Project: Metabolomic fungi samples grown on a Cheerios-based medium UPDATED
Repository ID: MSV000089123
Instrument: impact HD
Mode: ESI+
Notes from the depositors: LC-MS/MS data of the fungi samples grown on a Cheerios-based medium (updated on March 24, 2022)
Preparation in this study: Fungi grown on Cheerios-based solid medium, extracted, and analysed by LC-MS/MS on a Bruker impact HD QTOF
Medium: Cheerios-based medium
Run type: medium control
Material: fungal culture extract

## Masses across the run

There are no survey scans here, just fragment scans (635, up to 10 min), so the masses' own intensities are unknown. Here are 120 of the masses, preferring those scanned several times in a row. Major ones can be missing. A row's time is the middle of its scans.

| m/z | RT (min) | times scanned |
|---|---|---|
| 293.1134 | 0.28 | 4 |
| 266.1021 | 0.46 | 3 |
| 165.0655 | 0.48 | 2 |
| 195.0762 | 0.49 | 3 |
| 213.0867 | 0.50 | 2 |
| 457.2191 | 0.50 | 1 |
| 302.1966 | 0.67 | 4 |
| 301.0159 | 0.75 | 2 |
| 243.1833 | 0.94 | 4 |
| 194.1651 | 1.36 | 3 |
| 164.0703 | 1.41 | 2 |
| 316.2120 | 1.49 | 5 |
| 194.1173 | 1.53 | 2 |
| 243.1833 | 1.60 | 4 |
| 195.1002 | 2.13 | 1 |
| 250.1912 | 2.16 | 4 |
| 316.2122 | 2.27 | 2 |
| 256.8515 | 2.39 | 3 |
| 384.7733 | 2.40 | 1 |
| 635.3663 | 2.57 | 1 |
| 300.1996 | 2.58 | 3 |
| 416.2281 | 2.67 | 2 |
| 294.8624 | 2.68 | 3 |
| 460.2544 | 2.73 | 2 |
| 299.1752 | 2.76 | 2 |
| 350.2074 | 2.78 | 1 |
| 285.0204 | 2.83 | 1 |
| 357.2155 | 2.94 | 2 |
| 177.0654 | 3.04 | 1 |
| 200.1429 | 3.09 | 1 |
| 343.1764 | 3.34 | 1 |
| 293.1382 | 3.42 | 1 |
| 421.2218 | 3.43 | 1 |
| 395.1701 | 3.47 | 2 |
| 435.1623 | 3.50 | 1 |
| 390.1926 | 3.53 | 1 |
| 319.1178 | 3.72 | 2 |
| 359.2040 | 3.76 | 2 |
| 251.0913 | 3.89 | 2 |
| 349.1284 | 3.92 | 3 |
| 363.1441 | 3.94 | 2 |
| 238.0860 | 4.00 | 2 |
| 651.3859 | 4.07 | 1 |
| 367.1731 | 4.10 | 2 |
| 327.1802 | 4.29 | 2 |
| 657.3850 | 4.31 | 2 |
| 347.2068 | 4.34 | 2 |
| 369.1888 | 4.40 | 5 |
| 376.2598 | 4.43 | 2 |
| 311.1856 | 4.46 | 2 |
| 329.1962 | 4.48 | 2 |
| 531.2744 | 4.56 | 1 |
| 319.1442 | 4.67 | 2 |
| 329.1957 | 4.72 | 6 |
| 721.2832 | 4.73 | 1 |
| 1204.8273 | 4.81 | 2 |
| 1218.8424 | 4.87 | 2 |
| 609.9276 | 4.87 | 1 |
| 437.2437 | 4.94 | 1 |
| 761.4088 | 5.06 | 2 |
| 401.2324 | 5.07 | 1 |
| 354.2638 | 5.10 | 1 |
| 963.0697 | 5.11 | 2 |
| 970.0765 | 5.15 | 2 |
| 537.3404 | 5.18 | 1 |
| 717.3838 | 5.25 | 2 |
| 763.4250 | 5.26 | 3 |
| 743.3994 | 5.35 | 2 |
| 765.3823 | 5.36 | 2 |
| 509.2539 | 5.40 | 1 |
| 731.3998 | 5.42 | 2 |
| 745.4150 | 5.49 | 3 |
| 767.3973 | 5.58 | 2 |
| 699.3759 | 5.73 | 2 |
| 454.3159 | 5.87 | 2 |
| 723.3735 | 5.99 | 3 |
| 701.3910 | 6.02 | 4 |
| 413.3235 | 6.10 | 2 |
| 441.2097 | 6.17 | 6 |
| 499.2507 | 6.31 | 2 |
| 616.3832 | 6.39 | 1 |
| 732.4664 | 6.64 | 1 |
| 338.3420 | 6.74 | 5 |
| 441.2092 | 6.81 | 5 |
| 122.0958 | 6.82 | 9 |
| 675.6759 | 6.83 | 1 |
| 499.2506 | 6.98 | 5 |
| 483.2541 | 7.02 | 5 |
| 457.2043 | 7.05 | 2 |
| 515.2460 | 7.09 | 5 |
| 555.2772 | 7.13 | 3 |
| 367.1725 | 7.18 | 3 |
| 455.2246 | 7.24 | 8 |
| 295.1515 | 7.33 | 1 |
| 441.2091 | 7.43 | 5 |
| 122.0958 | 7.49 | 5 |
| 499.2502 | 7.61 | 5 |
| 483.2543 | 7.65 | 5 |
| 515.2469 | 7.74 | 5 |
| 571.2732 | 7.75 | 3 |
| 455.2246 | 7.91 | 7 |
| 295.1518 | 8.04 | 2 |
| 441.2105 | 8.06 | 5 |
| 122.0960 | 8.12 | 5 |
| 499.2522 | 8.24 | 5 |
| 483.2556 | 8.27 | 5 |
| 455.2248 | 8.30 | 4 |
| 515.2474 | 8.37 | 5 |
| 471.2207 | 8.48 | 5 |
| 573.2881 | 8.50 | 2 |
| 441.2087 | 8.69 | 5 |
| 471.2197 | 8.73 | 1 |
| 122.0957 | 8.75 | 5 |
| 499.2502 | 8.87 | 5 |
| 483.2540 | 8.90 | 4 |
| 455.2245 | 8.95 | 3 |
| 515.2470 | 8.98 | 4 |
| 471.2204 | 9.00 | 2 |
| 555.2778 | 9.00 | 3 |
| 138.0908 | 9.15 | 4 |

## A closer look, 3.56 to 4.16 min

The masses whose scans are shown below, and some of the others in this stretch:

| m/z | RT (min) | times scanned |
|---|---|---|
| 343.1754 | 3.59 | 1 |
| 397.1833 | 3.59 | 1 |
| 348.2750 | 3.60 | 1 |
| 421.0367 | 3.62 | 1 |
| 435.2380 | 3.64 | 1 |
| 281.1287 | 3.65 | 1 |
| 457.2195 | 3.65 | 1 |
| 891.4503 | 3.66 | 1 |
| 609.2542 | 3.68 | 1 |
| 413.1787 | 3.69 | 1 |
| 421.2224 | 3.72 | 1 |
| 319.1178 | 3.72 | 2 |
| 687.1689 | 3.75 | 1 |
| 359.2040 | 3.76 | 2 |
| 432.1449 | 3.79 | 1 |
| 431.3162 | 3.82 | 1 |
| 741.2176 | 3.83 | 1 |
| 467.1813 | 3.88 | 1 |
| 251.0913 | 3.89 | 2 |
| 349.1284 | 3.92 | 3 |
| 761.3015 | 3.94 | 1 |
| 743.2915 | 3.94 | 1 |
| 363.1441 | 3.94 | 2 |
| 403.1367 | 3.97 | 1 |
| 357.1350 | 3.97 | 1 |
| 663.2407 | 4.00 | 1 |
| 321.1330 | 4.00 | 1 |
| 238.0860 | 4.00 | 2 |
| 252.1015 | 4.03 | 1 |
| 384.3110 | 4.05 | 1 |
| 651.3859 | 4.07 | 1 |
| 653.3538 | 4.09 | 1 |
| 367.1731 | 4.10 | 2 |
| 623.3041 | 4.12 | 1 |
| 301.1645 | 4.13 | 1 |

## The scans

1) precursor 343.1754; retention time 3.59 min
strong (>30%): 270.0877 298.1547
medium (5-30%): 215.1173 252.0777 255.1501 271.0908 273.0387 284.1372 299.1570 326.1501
Fragment formulas: 326.1501 C18H20N3O3+, 298.1547 C17H20N3O2+, 270.0877 C14H12N3O3+, 215.1173 C13H15N2O+. Tentatively Polonimide C, CC(C)CC1NC(=O)C(CCC(N)=O)n2c1nc1ccccc1c2=O or a related isomer (C18H22N4O3, [M+H]+).
Possible structures for C18H22N4O3 [M+H]+ (probability):
  Polonimide C, CC(C)CC1NC(=O)C(CCC(N)=O)n2c1nc1ccccc1c2=O: 0.41
  CCC(C)C1NC(=O)C(CCC(N)=O)n2c1nc1ccccc1c2=O: 0.21
  other: 0.38

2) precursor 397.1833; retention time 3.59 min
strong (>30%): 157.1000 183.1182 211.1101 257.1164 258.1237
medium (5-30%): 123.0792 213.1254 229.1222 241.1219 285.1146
Fragments: 257.1164 C16H17O3+, 213.1254 C13H18NaO+, 211.1101 C15H15O+, 157.1000 C12H13+. Best ion formula, uncertain: C18H30NaO8+.

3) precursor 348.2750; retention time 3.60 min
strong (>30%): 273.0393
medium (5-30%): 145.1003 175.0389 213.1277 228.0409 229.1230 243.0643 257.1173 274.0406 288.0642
By mass alone: 145.1003 C11H13+. Formula: undetermined. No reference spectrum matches.

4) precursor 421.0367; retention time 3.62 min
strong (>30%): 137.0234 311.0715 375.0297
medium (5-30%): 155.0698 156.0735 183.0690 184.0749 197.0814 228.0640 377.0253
Precursor loses CH2O2 to 375.0297. By mass alone: 155.0698 C8H11O3+. Formula: undetermined. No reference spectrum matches.

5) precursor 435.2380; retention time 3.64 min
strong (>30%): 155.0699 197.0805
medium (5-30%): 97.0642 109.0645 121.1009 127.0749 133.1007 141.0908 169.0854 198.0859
Assigned product ions: 197.0805 C10H13O4+, 169.0854 C9H13O3+, 155.0699 C8H11O3+, 141.0908 C8H13O2+, 127.0749 C7H11O2+, 97.0642 C6H9O+. C24H34O7, seen as [M+H]+. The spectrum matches Verrucosidinol, COc1c(C)c(C(C)(O)C(O)C(C)=CC(C)=CC2(C)OC(C)C3(C)OC23)oc(=O)c1C (MSI level 2). The spectrum does not separate it from Penicyrone B (COc1c(C)c(C(C)(O)C=C(C)C(O)C(C)=CC2(C)OC(C)C3(C)OC23)oc(=O)c1C). (Lipids and lipid-like molecules / Fatty Acyls)

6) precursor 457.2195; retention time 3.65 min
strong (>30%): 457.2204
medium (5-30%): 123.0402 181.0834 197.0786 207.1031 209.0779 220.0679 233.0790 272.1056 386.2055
Comes out with scan 5, and together they fit one molecule, C24H34O7, as [M+H]+ there and [M+Na]+ here. That would make the ion C24H34NaO7+.

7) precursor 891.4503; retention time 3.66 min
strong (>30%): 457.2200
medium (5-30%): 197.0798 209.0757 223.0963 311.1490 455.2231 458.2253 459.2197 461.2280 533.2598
Appears at about the same time as scan 5, and the two masses fit one molecule, C24H34O7, as [M+H]+ there and [2M+Na]+ here. Tentatively Verrucosidinol, COc1c(C)c(C(C)(O)C(O)C(C)=CC(C)=CC2(C)OC(C)C3(C)OC23)oc(=O)c1C or a related isomer (C24H34O7, [2M+Na]+). Likely class: Pyrans. This ion alone may not settle the call.

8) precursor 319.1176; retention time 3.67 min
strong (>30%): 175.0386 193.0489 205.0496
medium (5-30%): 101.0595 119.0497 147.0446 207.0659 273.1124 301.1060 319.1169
Precursor loses H2O to 301.1060, CH2O2 to 273.1124. Assigned ions: 205.0496 C11H9O4+, 193.0489 C10H9O4+, 175.0386 C10H7O3+. C17H19O6+; most likely C17H18O6 as [M+H]+. No structure assigned.
Possible structures for C17H18O6 [M+H]+ (probability):
  CC(=CCc1c(O)c2c(c(C)c1C=O)COC2=O)CCC(=O)O: 0.10
  other: 0.90

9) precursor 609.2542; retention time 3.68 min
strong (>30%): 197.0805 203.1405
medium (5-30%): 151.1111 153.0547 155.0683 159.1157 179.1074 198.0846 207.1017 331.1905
C30H41O13+; most likely C30H40O13 as [M+H]+. No structure assigned. This ion alone may not settle the call.

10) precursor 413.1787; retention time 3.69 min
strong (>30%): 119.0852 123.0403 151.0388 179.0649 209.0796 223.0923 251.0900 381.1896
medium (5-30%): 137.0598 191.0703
Best ion formula, uncertain: C20H29O9+. This scan alone may not settle the call.

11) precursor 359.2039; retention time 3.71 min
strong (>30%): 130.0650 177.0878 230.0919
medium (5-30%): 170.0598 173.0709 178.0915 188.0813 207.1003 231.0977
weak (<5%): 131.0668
The ion is C14H27N6O5+. Likely class: Organonitrogen compounds. This scan alone may not settle the call.

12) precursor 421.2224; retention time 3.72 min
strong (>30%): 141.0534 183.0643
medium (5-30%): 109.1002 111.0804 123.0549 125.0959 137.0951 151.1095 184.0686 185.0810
Assigned ions: 185.0810 C9H13O4+, 183.0643 C9H11O4+, 141.0534 C7H9O3+, 137.0951 C9H13O+, 125.0959 C8H13O+, 111.0804 C7H11O+. Tentatively COc1cc(=O)oc(C(C)=CC(C)(O)C(O)C(C)=CC2(C)OC(C)C3(C)OC23)c1C or a related isomer (C23H32O7, [M+H]+).

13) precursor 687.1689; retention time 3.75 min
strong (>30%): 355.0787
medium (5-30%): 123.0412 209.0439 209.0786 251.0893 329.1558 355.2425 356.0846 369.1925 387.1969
Peaks explained: 209.0786 C9H14NaO4+, 209.0439 C10H9O5+. Best ion formula, uncertain: C34H32NaO14+.

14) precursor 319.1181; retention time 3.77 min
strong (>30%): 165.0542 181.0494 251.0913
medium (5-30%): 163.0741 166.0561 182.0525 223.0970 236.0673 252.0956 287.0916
Peaks explained: 251.0913 C13H15O5+, 181.0494 C9H9O4+, 165.0542 C9H9O3+. C17H18O6, seen as [M+H]+. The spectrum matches Dechlorogriseofulvin, O=C1C=C(OC)C2(Oc3cc(OC)cc(OC)c3C2=O)C(C)C1 (MSI level 2). Compound class: Organoheterocyclic compounds > Benzofurans.

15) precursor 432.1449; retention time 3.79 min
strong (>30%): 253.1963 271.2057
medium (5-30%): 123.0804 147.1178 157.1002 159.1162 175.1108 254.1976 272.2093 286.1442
By mass alone: 159.1162 C12H15+, 157.1002 C12H13+. Formula: undetermined. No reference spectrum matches.

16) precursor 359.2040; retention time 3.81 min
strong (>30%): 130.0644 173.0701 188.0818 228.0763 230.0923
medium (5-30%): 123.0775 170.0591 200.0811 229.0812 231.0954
Best ion formula, uncertain: C14H27N6O5+. This scan alone may not settle the call.

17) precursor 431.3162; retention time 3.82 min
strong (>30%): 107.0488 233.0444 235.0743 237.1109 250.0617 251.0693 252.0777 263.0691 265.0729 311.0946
The ion is C27H43O4+. This scan alone may not settle the call. Much of the strong signal is not assigned to this ion.

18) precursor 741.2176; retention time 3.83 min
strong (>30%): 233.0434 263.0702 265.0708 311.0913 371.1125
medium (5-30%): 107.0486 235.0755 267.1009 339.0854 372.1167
Fragment formulas: 371.1125 C20H19O7+, 311.0913 C18H15O5+, 267.1009 C17H15O3+, 265.0708 C13H13O6+, 263.0702 C17H11O3+, 233.0434 C12H9O5+. The ion is C40H37O14+.

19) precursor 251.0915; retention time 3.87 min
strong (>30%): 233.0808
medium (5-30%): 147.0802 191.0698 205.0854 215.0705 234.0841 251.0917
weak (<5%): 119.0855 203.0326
Assigned ions: 233.0808 C13H13O4+, 215.0705 C13H11O3+, 205.0854 C12H13O3+, 191.0698 C11H11O3+. The ion is C13H15O5+. Likely class: Benzopyrans.

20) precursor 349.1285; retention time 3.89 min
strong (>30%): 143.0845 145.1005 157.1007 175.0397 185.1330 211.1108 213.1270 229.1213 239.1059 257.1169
Assigned product ions: 257.1169 C16H17O3+, 229.1213 C15H17O2+, 157.1007 C12H13+. C18H21O7+; most likely C18H20O7 as [M+H]+. No structure assigned.

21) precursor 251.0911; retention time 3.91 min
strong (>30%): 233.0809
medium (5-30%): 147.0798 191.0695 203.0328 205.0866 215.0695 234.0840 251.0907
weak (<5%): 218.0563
Assigned ions: 233.0809 C13H13O4+, 191.0695 C11H11O3+. The ion is C13H15O5+. Likely class: Benzopyrans.

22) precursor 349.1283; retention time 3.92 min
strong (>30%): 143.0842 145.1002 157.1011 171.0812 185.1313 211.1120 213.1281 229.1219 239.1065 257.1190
Assigned product ions: 229.1219 C15H17O2+, 145.1002 C11H13+. C18H21O7+; most likely C18H20O7 as [M+H]+. No structure assigned.

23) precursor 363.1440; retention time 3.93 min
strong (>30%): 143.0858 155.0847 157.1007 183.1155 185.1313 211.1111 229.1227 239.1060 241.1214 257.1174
Fragment formulas: 257.1174 C16H17O3+, 229.1227 C15H17O2+, 211.1111 C15H15O+, 185.1313 C14H17+, 183.1155 C14H15+, 157.1007 C12H13+. C19H23O7+; most likely C19H22O7 as [M+H]+. No structure assigned.

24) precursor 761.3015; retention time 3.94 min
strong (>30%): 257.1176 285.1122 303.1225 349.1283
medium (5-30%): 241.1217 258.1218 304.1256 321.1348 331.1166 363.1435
Fragment formulas: 303.1225 C17H19O5+, 285.1122 C17H17O4+, 257.1176 C16H17O3+. Best ion formula, uncertain: C38H49O16+.

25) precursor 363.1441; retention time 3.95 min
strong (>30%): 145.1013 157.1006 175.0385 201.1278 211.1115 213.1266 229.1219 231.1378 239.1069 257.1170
Fragments: 257.1170 C16H17O3+, 229.1219 C15H17O2+, 213.1266 C15H17O+. C19H23O7+; most likely C19H22O7 as [M+H]+. No structure assigned.

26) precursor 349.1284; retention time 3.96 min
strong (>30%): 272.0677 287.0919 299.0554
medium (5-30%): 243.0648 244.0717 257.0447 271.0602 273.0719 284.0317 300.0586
Assigned product ions: 287.0919 C16H15O5+, 271.0602 C15H11O5+, 243.0648 C14H11O4+. C18H21O7+; most likely C18H20O7 as [M+H]+. No structure assigned. Likely class: Benzene and substituted derivatives.

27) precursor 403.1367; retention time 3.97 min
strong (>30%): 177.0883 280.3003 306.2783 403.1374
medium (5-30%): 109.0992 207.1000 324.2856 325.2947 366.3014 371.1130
Fragment formulas: 207.1000 C12H15O3+, 177.0883 C9H14NaO2+. Best ion formula, uncertain: C19H24NaO8+.

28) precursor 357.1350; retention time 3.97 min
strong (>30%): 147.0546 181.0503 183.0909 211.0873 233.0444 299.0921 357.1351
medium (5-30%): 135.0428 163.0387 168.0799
Fragments: 299.0921 C18H11N4O+, 183.0909 C12H11N2+, 147.0546 C8H7N2O+. C21H17N4O2+; most likely C21H16N4O2 as [M+H]+. No structure assigned.

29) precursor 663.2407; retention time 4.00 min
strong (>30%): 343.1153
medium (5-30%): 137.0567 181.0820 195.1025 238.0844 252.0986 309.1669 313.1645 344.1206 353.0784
Peaks explained: 313.1645 C16H25O6+, 309.1669 C15H26NaO5+, 181.0820 C8H14NaO3+, 137.0567 C6H10NaO2+. Best ion formula, uncertain: C34H40NaO12+.

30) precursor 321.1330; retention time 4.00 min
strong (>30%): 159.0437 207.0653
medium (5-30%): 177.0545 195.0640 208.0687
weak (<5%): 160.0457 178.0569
Peaks explained: 207.0653 C11H11O4+, 195.0640 C10H11O4+, 177.0545 C10H9O3+, 159.0437 C10H7O2+. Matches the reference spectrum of mycophenolic acid. Formula C17H20O6, ion [M+H]+, structure COc1c(C)c2c(c(O)c1CC=C(C)CCC(=O)O)C(=O)OC2. Belongs to Organoheterocyclic compounds / Isocoumarans.

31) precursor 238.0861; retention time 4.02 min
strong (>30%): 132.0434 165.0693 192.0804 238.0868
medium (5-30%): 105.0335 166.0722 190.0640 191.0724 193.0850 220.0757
Assigned ions: 220.0757 C15H10NO+, 192.0804 C14H10N+, 165.0693 C13H9+, 132.0434 C8H6NO+, 105.0335 C7H5O+. [M+H]+ of C15H11NO2. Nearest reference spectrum Viridicatin, c12ccccc1c(-c1ccccc1)c(O)c(=O)[nH]2; the fit is partial, so an isomer is as likely. Ambiguous: O=c1[nH]c2ccccc2c(O)c1-c1ccccc1 fits too. Class: Organoheterocyclic compounds / Quinolines and derivatives.

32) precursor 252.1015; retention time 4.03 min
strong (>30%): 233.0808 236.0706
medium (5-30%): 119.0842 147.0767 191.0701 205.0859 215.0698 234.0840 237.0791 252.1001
Best ion formula, uncertain: C16H14NO2+. Much of the strong signal is not assigned to this ion.

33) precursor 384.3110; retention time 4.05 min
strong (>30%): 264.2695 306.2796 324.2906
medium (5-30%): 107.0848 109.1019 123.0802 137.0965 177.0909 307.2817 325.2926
The ion is C22H42NO4+. This ion alone may not settle the call.

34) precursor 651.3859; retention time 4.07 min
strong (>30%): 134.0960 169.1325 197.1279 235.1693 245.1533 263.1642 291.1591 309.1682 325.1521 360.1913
Best ion formula, uncertain: C35H51N6O6+. This scan alone may not settle the call.

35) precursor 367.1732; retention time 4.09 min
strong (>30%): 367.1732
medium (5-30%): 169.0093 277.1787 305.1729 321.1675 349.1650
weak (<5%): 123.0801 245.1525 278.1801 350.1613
Precursor loses CH2O2 to 321.1675. Fragment formulas: 321.1675 C16H26NaO5+, 305.1729 C16H26NaO4+, 245.1525 C16H21O2+, 169.0093 C5H6NaO5+. Best ion formula, uncertain: C17H28NaO7+.

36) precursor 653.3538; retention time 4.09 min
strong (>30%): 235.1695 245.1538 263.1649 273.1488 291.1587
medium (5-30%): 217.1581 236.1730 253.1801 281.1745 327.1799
Fragment formulas: 327.1799 C17H27O6+, 291.1587 C17H23O4+, 273.1488 C17H21O3+, 245.1538 C16H21O2+, 235.1695 C15H23O2+, 217.1581 C15H21O+. The ion is C34H53O12+.

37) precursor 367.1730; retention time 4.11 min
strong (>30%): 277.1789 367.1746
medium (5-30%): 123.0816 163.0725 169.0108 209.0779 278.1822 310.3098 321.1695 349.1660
Formula: undetermined. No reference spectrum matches.

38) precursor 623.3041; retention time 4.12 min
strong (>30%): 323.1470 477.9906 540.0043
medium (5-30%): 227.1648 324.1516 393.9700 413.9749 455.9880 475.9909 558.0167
Best ion formula, uncertain: C30H48NaO12+.

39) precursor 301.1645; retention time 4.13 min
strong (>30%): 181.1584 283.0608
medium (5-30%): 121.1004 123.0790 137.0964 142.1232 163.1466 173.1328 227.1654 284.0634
Precursor loses C6H12O6 to 121.1004. By mass alone: 137.0964 C9H13O+, 121.1004 C9H13+. Formula: undetermined. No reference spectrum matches.

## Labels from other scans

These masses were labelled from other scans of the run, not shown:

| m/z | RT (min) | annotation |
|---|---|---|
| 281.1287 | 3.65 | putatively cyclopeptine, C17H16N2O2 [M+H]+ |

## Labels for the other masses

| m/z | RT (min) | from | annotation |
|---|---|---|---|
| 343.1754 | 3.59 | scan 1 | tentatively Polonimide C or an isomer, C18H22N4O3 [M+H]+ |
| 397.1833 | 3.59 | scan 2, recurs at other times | tentatively C18H30NaO8+ (perhaps background, or a peak's tail) |
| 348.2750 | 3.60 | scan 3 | no label |
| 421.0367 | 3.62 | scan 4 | no label |
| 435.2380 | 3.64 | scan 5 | putatively Verrucosidinol or an isomer, C24H34O7 [M+H]+ |
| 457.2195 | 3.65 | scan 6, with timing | probably [M+Na]+ of the molecule that gives 435.2380 (putatively Verrucosidinol or an isomer) |
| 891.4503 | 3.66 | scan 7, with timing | probably [2M+Na]+ of the molecule that gives 435.2380 (putatively Verrucosidinol or an isomer) |
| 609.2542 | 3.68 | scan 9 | probably C30H40O13 [M+H]+ |
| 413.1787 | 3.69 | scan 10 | tentatively C20H29O9+ |
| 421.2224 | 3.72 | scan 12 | tentatively COc1cc(=O)oc(C(C)=CC(C)(O)C(O)C(C)=CC2(C)OC(C)C3(C)OC23)c1C or an isomer, C23H32O7 [M+H]+ |
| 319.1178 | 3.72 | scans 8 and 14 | putatively Dechlorogriseofulvin, C17H18O6 [M+H]+ |
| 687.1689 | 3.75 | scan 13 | tentatively C34H32NaO14+ |
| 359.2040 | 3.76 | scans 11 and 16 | probably C14H27N6O5+ |
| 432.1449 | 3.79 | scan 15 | no label |
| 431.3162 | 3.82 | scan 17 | probably C27H43O4+ (the spectrum may be mixed) |
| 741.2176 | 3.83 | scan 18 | C40H37O14+ |
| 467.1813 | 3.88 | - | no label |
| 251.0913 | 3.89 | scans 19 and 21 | C13H15O5+ |
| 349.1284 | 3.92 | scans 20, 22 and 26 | probably C18H20O7 [M+H]+ |
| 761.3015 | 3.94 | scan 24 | tentatively C38H49O16+ |
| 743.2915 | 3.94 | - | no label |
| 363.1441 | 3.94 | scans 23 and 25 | probably C19H22O7 [M+H]+ |
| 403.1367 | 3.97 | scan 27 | tentatively C19H24NaO8+ |
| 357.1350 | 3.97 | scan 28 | probably C21H16N4O2 [M+H]+ |
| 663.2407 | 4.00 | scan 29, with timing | probably [2M+Na]+ of the molecule that gives 321.1330 (putatively mycophenolic acid) |
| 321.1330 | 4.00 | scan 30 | putatively mycophenolic acid, C17H20O6 [M+H]+ |
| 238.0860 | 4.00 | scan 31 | tentatively Viridicatin or an isomer, C15H11NO2 [M+H]+ |
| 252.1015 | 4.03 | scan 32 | tentatively C16H14NO2+ (the spectrum may be mixed) |
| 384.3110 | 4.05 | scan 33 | probably C22H42NO4+ |
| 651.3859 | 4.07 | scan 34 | tentatively C35H51N6O6+ |
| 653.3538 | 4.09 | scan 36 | C34H53O12+ |
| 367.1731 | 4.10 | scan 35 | tentatively C17H28NaO7+ |
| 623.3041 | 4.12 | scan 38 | tentatively C30H48NaO12+ |
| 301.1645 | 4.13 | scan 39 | no label |

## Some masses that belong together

- At 3.64 min, 3 masses probably come from one molecule, putatively Verrucosidinol or an isomer (C24H34O7): 435.2380 [M+H]+, 457.2195 [M+Na]+ and 891.4503 [2M+Na]+.
- At 4.00 min, 2 masses probably come from one molecule, putatively mycophenolic acid (C17H20O6): 321.1330 [M+H]+ and 663.2407 [2M+Na]+.